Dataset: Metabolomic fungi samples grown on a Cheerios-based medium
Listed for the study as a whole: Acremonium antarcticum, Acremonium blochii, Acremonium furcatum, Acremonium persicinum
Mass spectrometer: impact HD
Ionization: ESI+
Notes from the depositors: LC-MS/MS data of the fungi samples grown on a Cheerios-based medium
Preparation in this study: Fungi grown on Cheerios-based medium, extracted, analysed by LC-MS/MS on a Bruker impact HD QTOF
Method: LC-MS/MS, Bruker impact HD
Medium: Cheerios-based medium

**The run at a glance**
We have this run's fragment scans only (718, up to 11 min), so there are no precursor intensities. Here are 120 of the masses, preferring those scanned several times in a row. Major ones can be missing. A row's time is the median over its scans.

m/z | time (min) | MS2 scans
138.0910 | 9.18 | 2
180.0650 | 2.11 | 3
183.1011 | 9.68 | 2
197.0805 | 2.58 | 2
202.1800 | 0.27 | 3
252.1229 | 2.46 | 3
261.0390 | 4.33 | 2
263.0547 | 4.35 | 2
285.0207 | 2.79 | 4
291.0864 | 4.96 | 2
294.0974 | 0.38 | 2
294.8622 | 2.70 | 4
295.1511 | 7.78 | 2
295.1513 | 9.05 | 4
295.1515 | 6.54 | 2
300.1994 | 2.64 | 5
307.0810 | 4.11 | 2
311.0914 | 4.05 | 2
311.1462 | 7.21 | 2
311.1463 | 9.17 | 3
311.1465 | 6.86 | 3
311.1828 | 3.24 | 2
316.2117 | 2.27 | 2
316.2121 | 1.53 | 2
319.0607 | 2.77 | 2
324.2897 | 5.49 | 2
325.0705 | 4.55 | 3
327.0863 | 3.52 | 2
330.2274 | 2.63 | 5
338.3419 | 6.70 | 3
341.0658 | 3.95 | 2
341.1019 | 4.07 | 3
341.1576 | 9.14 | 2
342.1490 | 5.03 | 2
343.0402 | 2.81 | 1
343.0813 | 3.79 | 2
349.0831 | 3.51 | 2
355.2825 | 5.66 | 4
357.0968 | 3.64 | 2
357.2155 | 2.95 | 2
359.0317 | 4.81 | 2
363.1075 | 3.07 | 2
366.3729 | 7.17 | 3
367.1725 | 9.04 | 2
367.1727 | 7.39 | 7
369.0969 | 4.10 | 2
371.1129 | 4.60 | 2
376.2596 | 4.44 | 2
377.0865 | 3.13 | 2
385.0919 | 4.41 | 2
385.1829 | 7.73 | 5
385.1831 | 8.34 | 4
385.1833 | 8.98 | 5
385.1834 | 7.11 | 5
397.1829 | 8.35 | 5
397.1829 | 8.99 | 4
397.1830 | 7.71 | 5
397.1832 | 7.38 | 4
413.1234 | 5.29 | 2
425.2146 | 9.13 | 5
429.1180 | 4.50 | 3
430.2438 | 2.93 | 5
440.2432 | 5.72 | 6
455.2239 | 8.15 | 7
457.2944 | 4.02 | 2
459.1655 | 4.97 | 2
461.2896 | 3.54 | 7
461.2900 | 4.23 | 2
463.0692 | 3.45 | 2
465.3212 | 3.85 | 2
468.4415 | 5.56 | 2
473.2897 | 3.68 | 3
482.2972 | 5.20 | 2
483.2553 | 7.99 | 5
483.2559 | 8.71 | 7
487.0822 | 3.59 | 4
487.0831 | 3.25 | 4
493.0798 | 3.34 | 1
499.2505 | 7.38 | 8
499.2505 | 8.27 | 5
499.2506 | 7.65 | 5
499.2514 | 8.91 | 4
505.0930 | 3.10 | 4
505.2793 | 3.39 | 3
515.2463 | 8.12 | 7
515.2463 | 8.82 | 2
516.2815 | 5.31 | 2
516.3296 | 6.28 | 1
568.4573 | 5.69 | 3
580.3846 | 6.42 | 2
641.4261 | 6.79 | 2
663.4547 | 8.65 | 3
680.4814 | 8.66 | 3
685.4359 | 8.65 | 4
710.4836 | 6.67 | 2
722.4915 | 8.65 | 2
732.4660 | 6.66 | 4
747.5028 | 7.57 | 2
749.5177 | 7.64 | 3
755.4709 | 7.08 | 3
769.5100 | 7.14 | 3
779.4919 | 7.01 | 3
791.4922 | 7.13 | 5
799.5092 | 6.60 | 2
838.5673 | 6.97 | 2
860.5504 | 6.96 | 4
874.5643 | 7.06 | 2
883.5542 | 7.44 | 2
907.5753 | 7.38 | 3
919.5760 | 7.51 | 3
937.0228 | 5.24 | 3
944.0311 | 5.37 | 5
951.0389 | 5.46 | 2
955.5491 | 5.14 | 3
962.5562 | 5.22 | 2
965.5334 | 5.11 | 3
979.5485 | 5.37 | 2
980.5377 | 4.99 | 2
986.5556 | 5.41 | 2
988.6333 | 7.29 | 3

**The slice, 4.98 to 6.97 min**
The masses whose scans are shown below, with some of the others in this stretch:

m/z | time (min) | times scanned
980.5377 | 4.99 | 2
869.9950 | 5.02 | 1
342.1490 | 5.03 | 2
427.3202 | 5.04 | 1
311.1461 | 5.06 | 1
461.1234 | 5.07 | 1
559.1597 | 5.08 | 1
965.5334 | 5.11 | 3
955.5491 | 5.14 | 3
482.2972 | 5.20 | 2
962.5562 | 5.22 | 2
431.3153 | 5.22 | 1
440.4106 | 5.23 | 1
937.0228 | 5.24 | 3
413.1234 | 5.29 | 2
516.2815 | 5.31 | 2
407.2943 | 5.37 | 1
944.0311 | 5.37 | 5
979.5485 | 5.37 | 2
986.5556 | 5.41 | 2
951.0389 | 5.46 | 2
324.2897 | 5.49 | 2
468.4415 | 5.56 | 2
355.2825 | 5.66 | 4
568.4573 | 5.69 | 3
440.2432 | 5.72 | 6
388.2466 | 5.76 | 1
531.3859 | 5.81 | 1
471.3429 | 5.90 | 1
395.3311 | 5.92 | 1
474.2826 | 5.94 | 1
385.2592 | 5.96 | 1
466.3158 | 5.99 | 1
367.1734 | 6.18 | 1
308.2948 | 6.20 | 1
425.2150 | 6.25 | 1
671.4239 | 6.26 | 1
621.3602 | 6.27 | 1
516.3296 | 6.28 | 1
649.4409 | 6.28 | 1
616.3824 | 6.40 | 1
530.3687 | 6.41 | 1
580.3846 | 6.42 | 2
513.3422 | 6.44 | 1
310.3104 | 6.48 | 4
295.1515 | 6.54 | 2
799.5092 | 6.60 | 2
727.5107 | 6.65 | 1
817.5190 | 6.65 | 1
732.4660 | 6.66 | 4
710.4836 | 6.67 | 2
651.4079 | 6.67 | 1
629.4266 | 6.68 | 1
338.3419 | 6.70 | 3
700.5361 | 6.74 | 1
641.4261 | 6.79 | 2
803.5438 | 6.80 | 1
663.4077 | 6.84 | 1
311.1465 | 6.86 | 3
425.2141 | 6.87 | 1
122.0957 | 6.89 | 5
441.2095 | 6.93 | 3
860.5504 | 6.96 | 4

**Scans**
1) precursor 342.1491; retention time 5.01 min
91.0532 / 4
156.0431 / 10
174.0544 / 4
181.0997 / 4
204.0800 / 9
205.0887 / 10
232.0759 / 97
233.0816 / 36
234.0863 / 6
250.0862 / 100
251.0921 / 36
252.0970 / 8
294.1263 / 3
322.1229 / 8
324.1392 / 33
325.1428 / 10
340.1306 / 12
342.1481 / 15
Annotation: Likely formula C23H19NO2 ([M+H]+, ion C23H20NO2+).

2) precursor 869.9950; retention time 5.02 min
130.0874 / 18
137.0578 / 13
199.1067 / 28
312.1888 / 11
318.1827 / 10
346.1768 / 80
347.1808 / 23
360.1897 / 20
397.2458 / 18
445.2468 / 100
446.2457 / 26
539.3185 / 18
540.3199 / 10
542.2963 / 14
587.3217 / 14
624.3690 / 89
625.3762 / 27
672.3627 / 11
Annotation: No confident match or formula.

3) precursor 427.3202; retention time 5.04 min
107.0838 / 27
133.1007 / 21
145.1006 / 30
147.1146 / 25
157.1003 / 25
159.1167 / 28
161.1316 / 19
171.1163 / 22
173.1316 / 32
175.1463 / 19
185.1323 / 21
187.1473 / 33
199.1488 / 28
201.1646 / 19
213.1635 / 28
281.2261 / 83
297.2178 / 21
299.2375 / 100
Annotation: Likely formula C28H42O3 ([M+H]+, ion C28H43O3+).
Peaks: m/z 281.2261 C21H29+ (C7H14O3 lost); m/z 213.1635 C16H21+; m/z 187.1473 C14H19+; m/z 185.1323 C14H17+; m/z 173.1316 C13H17+; m/z 171.1163 C13H15+; m/z 161.1316 C12H17+; m/z 159.1167 C12H15+; m/z 157.1003 C12H13+; m/z 145.1006 C11H13+; m/z 133.1007 C10H13+
Ranked candidates for C28H42O3 [M+H]+: 0.21 CC(=O)C1CCC2C3CC=C4CC(OC(=O)CCC=C(C)C)CCC4(C)C3CCC12C; 0.05 CC(=O)OC1CCC2(C)C(=CCC3C2CCC2(C)C3CC3(O)CC=CC(C(C)C)C32)C1; 0.03 CC(C)C1C=CC(C)(C2CCC3C4CC=C5CC(O)CCC5(C)C4CCC32C)OC1=O; 0.71 none of these

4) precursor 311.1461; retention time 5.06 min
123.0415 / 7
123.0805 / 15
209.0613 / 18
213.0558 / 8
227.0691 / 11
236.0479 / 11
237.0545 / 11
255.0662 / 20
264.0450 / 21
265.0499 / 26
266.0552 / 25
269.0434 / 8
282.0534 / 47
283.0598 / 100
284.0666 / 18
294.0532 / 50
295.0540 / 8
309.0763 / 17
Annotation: Best ion formula, uncertain: C14H24NaO6+. This scan alone may not settle the call. Some main peaks are unassigned, so the spectrum may be mixed.

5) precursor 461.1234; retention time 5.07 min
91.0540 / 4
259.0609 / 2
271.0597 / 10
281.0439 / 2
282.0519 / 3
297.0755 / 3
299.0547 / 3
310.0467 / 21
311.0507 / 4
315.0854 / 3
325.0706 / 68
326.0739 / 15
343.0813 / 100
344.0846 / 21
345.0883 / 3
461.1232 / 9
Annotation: Best ion formula, uncertain: C26H21O8+. This scan alone may not settle the call.

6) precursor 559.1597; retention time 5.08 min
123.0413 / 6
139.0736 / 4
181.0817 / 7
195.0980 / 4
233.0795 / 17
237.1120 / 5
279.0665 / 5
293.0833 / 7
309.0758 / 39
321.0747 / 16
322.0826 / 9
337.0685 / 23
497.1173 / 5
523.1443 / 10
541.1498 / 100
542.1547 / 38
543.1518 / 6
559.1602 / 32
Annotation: Likely formula C31H26O10 ([M+H]+, ion C31H27O10+).

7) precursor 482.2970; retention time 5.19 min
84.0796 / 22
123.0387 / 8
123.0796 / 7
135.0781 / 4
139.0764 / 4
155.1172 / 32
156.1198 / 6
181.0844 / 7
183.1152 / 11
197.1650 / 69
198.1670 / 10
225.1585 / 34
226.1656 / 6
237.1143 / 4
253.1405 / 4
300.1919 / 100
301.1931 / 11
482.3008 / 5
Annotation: Likely formula C23H39N5O6 ([M+H]+, ion C23H40N5O6+).
Peaks: m/z 482.3008 C23H40N5O6+ (precursor); m/z 226.1656 C10H20N5O+; m/z 225.1585 C12H21N2O2+; m/z 197.1650 C11H21N2O+; m/z 183.1152 C14H15+; m/z 181.0844 C10H13O3+; m/z 155.1172 C8H15N2O+; m/z 84.0796 C5H10N+

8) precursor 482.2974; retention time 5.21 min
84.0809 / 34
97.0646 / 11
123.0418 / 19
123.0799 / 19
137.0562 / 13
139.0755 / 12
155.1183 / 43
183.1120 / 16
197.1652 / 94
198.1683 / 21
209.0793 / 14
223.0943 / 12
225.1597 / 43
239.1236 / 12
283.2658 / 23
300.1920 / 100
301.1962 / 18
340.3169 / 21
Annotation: Likely formula C23H39N5O6 ([M+H]+, ion C23H40N5O6+).
Peaks: m/z 239.1236 C8H19N2O6+; m/z 225.1597 C12H21N2O2+; m/z 223.0943 C10H13N3O3+•; m/z 209.0793 C11H13O4+; m/z 183.1120 C9H15N2O2+; m/z 155.1183 C8H15N2O+; m/z 139.0755 C8H11O2+; m/z 137.0562 C3H9N2O4+; m/z 97.0646 C6H9O+; m/z 84.0809 C5H10N+

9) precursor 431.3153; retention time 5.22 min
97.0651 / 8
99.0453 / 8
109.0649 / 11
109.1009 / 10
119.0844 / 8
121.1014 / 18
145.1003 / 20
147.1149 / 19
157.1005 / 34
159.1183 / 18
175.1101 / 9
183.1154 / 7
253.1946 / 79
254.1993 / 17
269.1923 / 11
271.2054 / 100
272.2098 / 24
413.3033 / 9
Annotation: Likely formula C27H42O4 ([M+H]+, ion C27H43O4+).
Peaks: m/z 413.3033 C27H41O3+ (H2O lost); m/z 271.2054 C19H27O+ (C8H16O3 lost); m/z 253.1946 C19H25+ (C8H18O4 lost); m/z 183.1154 C14H15+; m/z 175.1101 C12H15O+; m/z 157.1005 C12H13+; m/z 145.1003 C11H13+; m/z 121.1014 C9H13+; m/z 119.0844 C9H11+; m/z 109.1009 C8H13+; m/z 109.0649 C7H9O+; m/z 97.0651 C6H9O+

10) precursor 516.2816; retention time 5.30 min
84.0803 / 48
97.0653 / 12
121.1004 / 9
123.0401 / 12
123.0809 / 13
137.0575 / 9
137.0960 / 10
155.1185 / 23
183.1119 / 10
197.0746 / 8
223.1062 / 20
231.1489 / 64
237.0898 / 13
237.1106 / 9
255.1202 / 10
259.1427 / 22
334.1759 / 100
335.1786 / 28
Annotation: Likely formula C26H37N5O6 ([M+H]+, ion C26H38N5O6+).
Peaks: m/z 334.1759 C19H26O5+•; m/z 259.1427 C15H19N2O2+; m/z 255.1202 C11H17N3O4+•; m/z 237.1106 C13H17O4+; m/z 237.0898 C16H13O2+; m/z 231.1489 C14H19N2O+; m/z 223.1062 C11H15N2O3+; m/z 183.1119 C9H15N2O2+; m/z 137.0960 C9H13O+; m/z 121.1004 C9H13+; m/z 97.0653 C6H9O+; m/z 84.0803 C5H10N+

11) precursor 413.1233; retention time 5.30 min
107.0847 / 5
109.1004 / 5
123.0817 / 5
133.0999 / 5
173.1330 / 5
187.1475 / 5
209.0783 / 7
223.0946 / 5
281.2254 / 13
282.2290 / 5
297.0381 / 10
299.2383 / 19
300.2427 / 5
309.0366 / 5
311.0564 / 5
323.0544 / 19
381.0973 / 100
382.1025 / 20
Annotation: Best ion formula, uncertain: C22H21O8+. This spectrum alone may not be enough to confirm it.

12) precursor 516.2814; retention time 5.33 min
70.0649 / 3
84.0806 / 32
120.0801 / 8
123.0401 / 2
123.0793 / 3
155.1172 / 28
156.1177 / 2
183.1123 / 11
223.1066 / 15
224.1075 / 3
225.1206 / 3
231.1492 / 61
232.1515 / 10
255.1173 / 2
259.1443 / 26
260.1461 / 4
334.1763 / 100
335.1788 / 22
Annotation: Likely formula C26H37N5O6 ([M+H]+, ion C26H38N5O6+).
Peaks: m/z 334.1763 C19H26O5+•; m/z 231.1492 C14H19N2O+; m/z 223.1066 C11H15N2O3+; m/z 183.1123 C9H15N2O2+; m/z 155.1172 C8H15N2O+; m/z 120.0801 C8H10N+; m/z 84.0806 C5H10N+

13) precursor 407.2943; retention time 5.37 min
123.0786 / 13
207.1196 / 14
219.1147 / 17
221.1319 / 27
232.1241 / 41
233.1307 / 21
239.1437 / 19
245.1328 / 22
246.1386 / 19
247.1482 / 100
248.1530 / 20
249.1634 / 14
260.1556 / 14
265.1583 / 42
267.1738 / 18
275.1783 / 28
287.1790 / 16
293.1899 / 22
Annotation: Best ion formula, uncertain: C28H39O2+.
Peaks: m/z 275.1783 C21H23+ (C7H16O2 lost); m/z 267.1738 C19H23O+ (C9H16O lost); m/z 265.1583 C19H21O+ (C9H18O lost); m/z 260.1556 C20H20+•; m/z 249.1634 C19H21+ (C9H18O2 lost); m/z 247.1482 C19H19+ (C9H20O2 lost); m/z 246.1386 C19H18+•; m/z 233.1307 C18H17+ (C10H22O2 lost); m/z 232.1241 C18H16+•; m/z 221.1319 C17H17+ (C11H22O2 lost)
Ranked candidates for C28H38O2 [M+H]+: 0.20 9,10-bis(3-methoxybutyl)-2-methyl-7-propan-2-ylphenanthrene, COC(C)CCc1c(CCC(C)OC)c2cc(C(C)C)ccc2c2ccc(C)cc12; 0.80 none of these

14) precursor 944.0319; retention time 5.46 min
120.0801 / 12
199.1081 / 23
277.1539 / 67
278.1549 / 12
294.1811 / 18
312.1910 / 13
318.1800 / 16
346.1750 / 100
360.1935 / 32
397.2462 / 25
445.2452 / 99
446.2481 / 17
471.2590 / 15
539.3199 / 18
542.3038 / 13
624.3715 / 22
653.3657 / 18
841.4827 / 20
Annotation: Small ions: 120.0801 C8H10N+.

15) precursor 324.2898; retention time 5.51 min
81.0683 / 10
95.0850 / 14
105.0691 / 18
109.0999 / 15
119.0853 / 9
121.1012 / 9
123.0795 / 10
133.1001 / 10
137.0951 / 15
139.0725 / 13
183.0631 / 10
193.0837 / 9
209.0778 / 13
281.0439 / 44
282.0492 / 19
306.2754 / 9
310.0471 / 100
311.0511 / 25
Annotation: Best ion formula, uncertain: C20H38NO2+. Some main peaks are unassigned, so the spectrum may be mixed.

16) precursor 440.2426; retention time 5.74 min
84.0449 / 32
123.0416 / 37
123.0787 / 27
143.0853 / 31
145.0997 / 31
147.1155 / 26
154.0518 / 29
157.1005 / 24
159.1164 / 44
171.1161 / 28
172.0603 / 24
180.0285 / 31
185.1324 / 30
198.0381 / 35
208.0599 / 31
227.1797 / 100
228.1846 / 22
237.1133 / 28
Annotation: Best ion formula, uncertain: C26H34NO5+.
Peaks: m/z 237.1133 C16H15NO+•; m/z 208.0599 C10H10NO4+; m/z 198.0381 C8H8NO5+; m/z 185.1324 C14H17+; m/z 180.0285 C8H6NO4+; m/z 172.0603 C7H10NO4+; m/z 171.1161 C13H15+; m/z 159.1164 C12H15+; m/z 157.1005 C12H13+; m/z 147.1155 C11H15+; m/z 145.0997 C11H13+; m/z 143.0853 C11H11+; m/z 84.0449 C4H6NO+

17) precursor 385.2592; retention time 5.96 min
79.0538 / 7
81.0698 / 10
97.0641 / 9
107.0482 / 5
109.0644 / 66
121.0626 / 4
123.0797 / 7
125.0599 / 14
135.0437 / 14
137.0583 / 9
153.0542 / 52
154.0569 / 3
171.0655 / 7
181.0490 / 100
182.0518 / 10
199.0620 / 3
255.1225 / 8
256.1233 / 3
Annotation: Likely formula C21H36O6 ([M+H]+, ion C21H37O6+).
Peaks: m/z 255.1225 C13H19O5+ (C8H18O lost); m/z 181.0490 C9H9O4+; m/z 171.0655 C8H11O4+; m/z 153.0542 C8H9O3+; m/z 137.0583 C8H9O2+; m/z 135.0437 C8H7O2+; m/z 125.0599 C7H9O2+; m/z 109.0644 C7H9O+; m/z 107.0482 C7H7O+; m/z 97.0641 C6H9O+; m/z 81.0698 C6H9+; m/z 79.0538 C6H7+
Ranked candidates for C21H36O6 [M+H]+: 0.11 tributyl cyclohexane-1,2,3-tricarboxylate, CCCCOC(=O)C1CCCC(C(=O)OCCCC)C1C(=O)OCCCC; 0.07 tributyl cyclohexane-1,2,4-tricarboxylate, CCCCOC(=O)C1CCC(C(=O)OCCCC)C(C(=O)OCCCC)C1; 0.04 tributyl cyclohexane-1,3,5-tricarboxylate, CCCCOC(=O)C1CC(C(=O)OCCCC)CC(C(=O)OCCCC)C1; 0.03 tris(2-methylpropyl) cyclohexane-1,2,3-tricarboxylate, CC(C)COC(=O)C1CCCC(C(=O)OCC(C)C)C1C(=O)OCC(C)C; 0.75 none of these

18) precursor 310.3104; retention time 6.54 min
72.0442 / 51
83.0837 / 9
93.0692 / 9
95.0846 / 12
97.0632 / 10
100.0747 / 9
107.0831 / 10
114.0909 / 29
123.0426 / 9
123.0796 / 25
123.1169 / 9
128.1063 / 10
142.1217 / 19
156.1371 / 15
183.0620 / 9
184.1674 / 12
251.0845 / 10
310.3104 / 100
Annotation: Composition C20H40NO+; not identified further.
Peaks: m/z 310.3104 C20H40NO+ (precursor); m/z 156.1371 C9H18NO+ (C11H22 lost); m/z 142.1217 C8H16NO+ (C12H24 lost); m/z 128.1063 C7H14NO+ (C13H26 lost); m/z 123.1169 C9H15+ (C11H25NO lost); m/z 114.0909 C6H12NO+ (C14H28 lost); m/z 100.0747 C5H10NO+; m/z 95.0846 C7H11+; m/z 93.0692 C7H9+; m/z 72.0442 C3H6NO+
Ranked candidates for C20H39NO [M+H]+: 0.19 N-pentylpentadec-9-enamide, CCCCCC=CCCCCCCCC(=O)NCCCCC; 0.81 none of these

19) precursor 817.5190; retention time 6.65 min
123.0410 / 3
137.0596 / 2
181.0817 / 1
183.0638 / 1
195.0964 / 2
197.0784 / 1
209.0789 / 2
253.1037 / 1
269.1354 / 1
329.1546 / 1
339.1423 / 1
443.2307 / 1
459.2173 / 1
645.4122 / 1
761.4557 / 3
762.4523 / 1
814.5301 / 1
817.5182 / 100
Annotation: Small ions: 137.0596 C8H9O2+.

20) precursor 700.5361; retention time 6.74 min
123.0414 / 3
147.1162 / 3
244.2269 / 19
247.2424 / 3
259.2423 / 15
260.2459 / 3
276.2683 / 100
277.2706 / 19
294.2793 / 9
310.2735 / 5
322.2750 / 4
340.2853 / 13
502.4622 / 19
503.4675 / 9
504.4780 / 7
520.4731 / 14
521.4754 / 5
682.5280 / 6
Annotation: [M+H]+ of HexCer 33:2;O3, C39H73NO9.
Peaks: m/z 310.2735 C19H36NO2+; m/z 276.2683 C19H34N+; m/z 244.2269 C14H30NO2+

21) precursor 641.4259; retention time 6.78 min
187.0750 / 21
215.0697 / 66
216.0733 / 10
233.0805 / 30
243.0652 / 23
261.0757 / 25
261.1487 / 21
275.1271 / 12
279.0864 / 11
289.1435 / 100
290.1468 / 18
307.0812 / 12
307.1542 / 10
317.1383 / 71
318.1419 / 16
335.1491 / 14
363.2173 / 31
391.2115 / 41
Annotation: Best ion formula, uncertain: C35H61O10+. Another ion of the same compound would help confirm this.

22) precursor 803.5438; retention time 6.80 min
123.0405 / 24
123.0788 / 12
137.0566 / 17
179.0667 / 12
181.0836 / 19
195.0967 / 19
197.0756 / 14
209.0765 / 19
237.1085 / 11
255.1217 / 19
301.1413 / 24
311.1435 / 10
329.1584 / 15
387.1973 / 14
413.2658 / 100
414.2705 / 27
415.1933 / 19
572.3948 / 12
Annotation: Best ion formula, uncertain: C48H76NaO8+. This scan alone may not settle the call.
Peaks: m/z 413.2658 C24H38NaO4+; m/z 387.1973 C17H32NaO8+; m/z 329.1584 C16H25O7+; m/z 255.1217 C13H19O5+; m/z 237.1085 C11H18NaO4+; m/z 181.0836 C8H14NaO3+; m/z 179.0667 C8H12NaO3+; m/z 137.0566 C6H10NaO2+

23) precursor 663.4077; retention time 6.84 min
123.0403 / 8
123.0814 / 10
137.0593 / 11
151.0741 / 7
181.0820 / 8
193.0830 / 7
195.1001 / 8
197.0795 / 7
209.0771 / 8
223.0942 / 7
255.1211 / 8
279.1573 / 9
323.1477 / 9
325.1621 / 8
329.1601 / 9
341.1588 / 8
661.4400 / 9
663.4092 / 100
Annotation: Likely formula C35H60O10 ([M+Na]+, ion C35H60NaO10+). This scan alone may not settle the call.
Peaks: m/z 663.4092 C35H60NaO10+ (precursor); m/z 341.1588 C17H25O7+; m/z 323.1477 C17H23O6+; m/z 279.1573 C16H23O4+; m/z 255.1211 C13H19O5+; m/z 223.0942 C10H16NaO4+; m/z 209.0771 C9H14NaO4+; m/z 197.0795 C10H13O4+; m/z 195.1001 C11H15O3+; m/z 193.0830 C9H14NaO3+; m/z 181.0820 C8H14NaO3+; m/z 151.0741 C9H11O2+; m/z 137.0593 C8H9O2+

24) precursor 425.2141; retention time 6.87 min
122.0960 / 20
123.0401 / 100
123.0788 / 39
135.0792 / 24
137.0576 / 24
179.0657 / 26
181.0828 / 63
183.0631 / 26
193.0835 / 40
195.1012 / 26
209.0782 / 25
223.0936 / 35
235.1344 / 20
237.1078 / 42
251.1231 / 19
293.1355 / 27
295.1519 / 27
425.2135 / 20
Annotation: Likely formula C20H34O8 ([M+Na]+, ion C20H34NaO8+).
Peaks: m/z 425.2135 C20H34NaO8+ (precursor); m/z 295.1519 C16H23O5+; m/z 293.1355 C14H22NaO5+ (C6H12O3 lost); m/z 223.0936 C10H16NaO4+; m/z 209.0782 C9H14NaO4+; m/z 195.1012 C11H15O3+; m/z 193.0835 C9H14NaO3+; m/z 183.0631 C7H12NaO4+; m/z 181.0828 C8H14NaO3+; m/z 137.0576 C6H10NaO2+; m/z 135.0792 C9H11O+

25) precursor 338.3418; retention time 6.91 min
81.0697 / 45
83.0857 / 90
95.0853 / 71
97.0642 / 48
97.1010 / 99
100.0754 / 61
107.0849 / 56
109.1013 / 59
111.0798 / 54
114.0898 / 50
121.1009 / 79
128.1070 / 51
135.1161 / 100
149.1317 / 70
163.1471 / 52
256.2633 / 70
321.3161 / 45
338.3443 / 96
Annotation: FA 22:1 amide, C22H43NO, [M+H]+ (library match). The chain is known only by its carbons and double bonds.
Peaks: m/z 338.3443 C22H44NO+ (precursor); m/z 163.1471 C12H19+; m/z 149.1317 C11H17+; m/z 135.1161 C10H15+; m/z 128.1070 C7H14NO+; m/z 121.1009 C9H13+; m/z 111.0798 C7H11O+; m/z 109.1013 C8H13+; m/z 107.0849 C8H11+; m/z 100.0754 C5H10NO+; m/z 97.1010 C7H13+; m/z 97.0642 C6H9O+; m/z 95.0853 C7H11+; m/z 83.0857 C6H11+; m/z 81.0697 C6H9+

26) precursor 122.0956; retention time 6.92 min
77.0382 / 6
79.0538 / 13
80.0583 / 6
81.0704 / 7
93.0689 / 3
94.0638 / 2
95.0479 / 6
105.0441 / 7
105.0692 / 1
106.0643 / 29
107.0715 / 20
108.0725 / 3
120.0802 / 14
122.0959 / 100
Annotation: Likely formula C8H11N ([M+H]+, ion C8H12N+).
Peaks: m/z 122.0959 C8H12N+ (precursor); m/z 106.0643 C7H8N+ (CH4 lost); m/z 105.0692 C8H9+ (NH3 lost); m/z 93.0689 C7H9+ (CH3N lost); m/z 81.0704 C6H9+ (C2H3N lost); m/z 79.0538 C6H7+ (C2H5N lost); m/z 77.0382 C6H5+ (C2H7N lost)
Ranked candidates for C8H11N [M+H]+: 0.21 2,4,6-Trimethylpyridine, Cc1cc(C)nc(C)c1; 0.04 3,5-Xylidine, Cc1cc(C)cc(N)c1; 0.03 2,3-Xylidine, Cc1cccc(N)c1C; 0.03 2,4-Dimethylaniline, Cc1ccc(N)c(C)c1; 0.69 none of these

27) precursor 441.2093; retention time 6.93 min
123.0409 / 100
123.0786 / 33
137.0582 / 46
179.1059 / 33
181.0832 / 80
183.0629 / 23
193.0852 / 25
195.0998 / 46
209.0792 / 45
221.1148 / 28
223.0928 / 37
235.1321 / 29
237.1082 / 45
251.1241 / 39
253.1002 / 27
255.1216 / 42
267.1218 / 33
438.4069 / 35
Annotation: Likely formula C20H34O9 ([M+Na]+, ion C20H34NaO9+). This scan alone may not settle the call.
Peaks: m/z 267.1218 C14H19O5+; m/z 255.1216 C13H19O5+ (C7H15NaO4 lost); m/z 251.1241 C12H20NaO4+ (C8H14O5 lost); m/z 237.1082 C11H18NaO4+; m/z 235.1321 C14H19O3+; m/z 223.0928 C10H16NaO4+; m/z 221.1148 C11H18NaO3+; m/z 209.0792 C11H13O4+; m/z 193.0852 C11H13O3+; m/z 183.0629 C7H12NaO4+; m/z 181.0832 C8H14NaO3+; m/z 179.1059 C11H15O2+; m/z 137.0582 C8H9O2+

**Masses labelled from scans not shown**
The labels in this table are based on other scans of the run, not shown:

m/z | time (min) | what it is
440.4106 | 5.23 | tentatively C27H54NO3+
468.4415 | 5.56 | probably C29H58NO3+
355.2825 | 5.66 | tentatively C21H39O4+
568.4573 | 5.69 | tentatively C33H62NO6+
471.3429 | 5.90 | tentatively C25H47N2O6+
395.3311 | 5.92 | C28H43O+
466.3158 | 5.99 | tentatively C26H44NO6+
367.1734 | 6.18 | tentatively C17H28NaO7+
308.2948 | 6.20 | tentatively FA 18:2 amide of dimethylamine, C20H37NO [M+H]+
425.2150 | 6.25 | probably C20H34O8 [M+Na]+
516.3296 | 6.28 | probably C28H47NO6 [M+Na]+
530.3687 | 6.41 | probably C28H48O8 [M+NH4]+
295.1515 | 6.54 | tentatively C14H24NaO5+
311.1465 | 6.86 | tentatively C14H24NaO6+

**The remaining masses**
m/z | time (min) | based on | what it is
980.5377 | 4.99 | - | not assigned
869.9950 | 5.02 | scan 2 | not assigned
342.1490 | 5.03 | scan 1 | probably C23H19NO2 [M+H]+
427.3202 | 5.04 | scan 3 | probably C28H42O3 [M+H]+
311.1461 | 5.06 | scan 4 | tentatively C14H24NaO6+ (the spectrum may be mixed)
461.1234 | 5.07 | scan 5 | tentatively C26H21O8+
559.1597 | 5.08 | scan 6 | probably C31H26O10 [M+H]+
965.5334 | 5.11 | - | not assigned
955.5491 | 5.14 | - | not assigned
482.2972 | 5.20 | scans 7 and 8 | probably C23H39N5O6 [M+H]+
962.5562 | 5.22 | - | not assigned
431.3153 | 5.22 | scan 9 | probably C27H42O4 [M+H]+
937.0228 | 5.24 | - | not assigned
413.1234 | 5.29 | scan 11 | tentatively C22H21O8+
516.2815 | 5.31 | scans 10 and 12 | probably C26H37N5O6 [M+H]+
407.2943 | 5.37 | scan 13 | tentatively C28H39O2+
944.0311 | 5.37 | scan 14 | not assigned
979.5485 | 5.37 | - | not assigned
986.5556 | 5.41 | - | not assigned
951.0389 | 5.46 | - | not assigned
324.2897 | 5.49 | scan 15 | tentatively C20H38NO2+ (the spectrum may be mixed)
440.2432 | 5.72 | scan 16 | tentatively C26H34NO5+
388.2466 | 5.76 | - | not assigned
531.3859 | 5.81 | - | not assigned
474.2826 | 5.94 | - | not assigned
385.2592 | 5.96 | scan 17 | probably C21H36O6 [M+H]+
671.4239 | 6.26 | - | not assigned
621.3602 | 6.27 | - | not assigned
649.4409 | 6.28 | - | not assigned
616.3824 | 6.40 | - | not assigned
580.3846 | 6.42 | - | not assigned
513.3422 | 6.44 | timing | probably [M+H]+ of the molecule that gives 530.3687 (C28H48O8)
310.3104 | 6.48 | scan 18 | C20H40NO+
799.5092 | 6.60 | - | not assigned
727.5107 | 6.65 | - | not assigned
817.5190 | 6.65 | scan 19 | not assigned
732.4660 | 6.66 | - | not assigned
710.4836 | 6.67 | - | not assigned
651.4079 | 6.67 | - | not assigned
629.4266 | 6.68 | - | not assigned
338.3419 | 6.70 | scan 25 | putatively FA 22:1 amide, C22H43NO [M+H]+, usually a lab contaminant
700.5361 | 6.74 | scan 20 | HexCer 33:2;O3, C39H73NO9 [M+H]+
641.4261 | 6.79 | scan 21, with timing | probably [M+H]+ of the molecule that gives 663.4077 (C35H60O10)
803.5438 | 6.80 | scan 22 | tentatively C48H76NaO8+
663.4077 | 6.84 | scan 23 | probably C35H60O10 [M+Na]+
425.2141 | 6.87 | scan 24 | probably C20H34O8 [M+Na]+
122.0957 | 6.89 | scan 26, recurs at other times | probably C8H11N [M+H]+ (perhaps background, or a peak's tail)
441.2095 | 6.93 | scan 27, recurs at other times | probably C20H34O9 [M+Na]+ (perhaps background, or a peak's tail)
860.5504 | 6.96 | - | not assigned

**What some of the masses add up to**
- At 6.41 min, 2 masses probably come from one molecule, C28H48O8: 530.3687 [M+NH4]+ and 513.3422 [M+H]+.
- At 6.84 min, 2 masses probably come from one molecule, C35H60O10: 663.4077 [M+Na]+ and 641.4261 [M+H]+.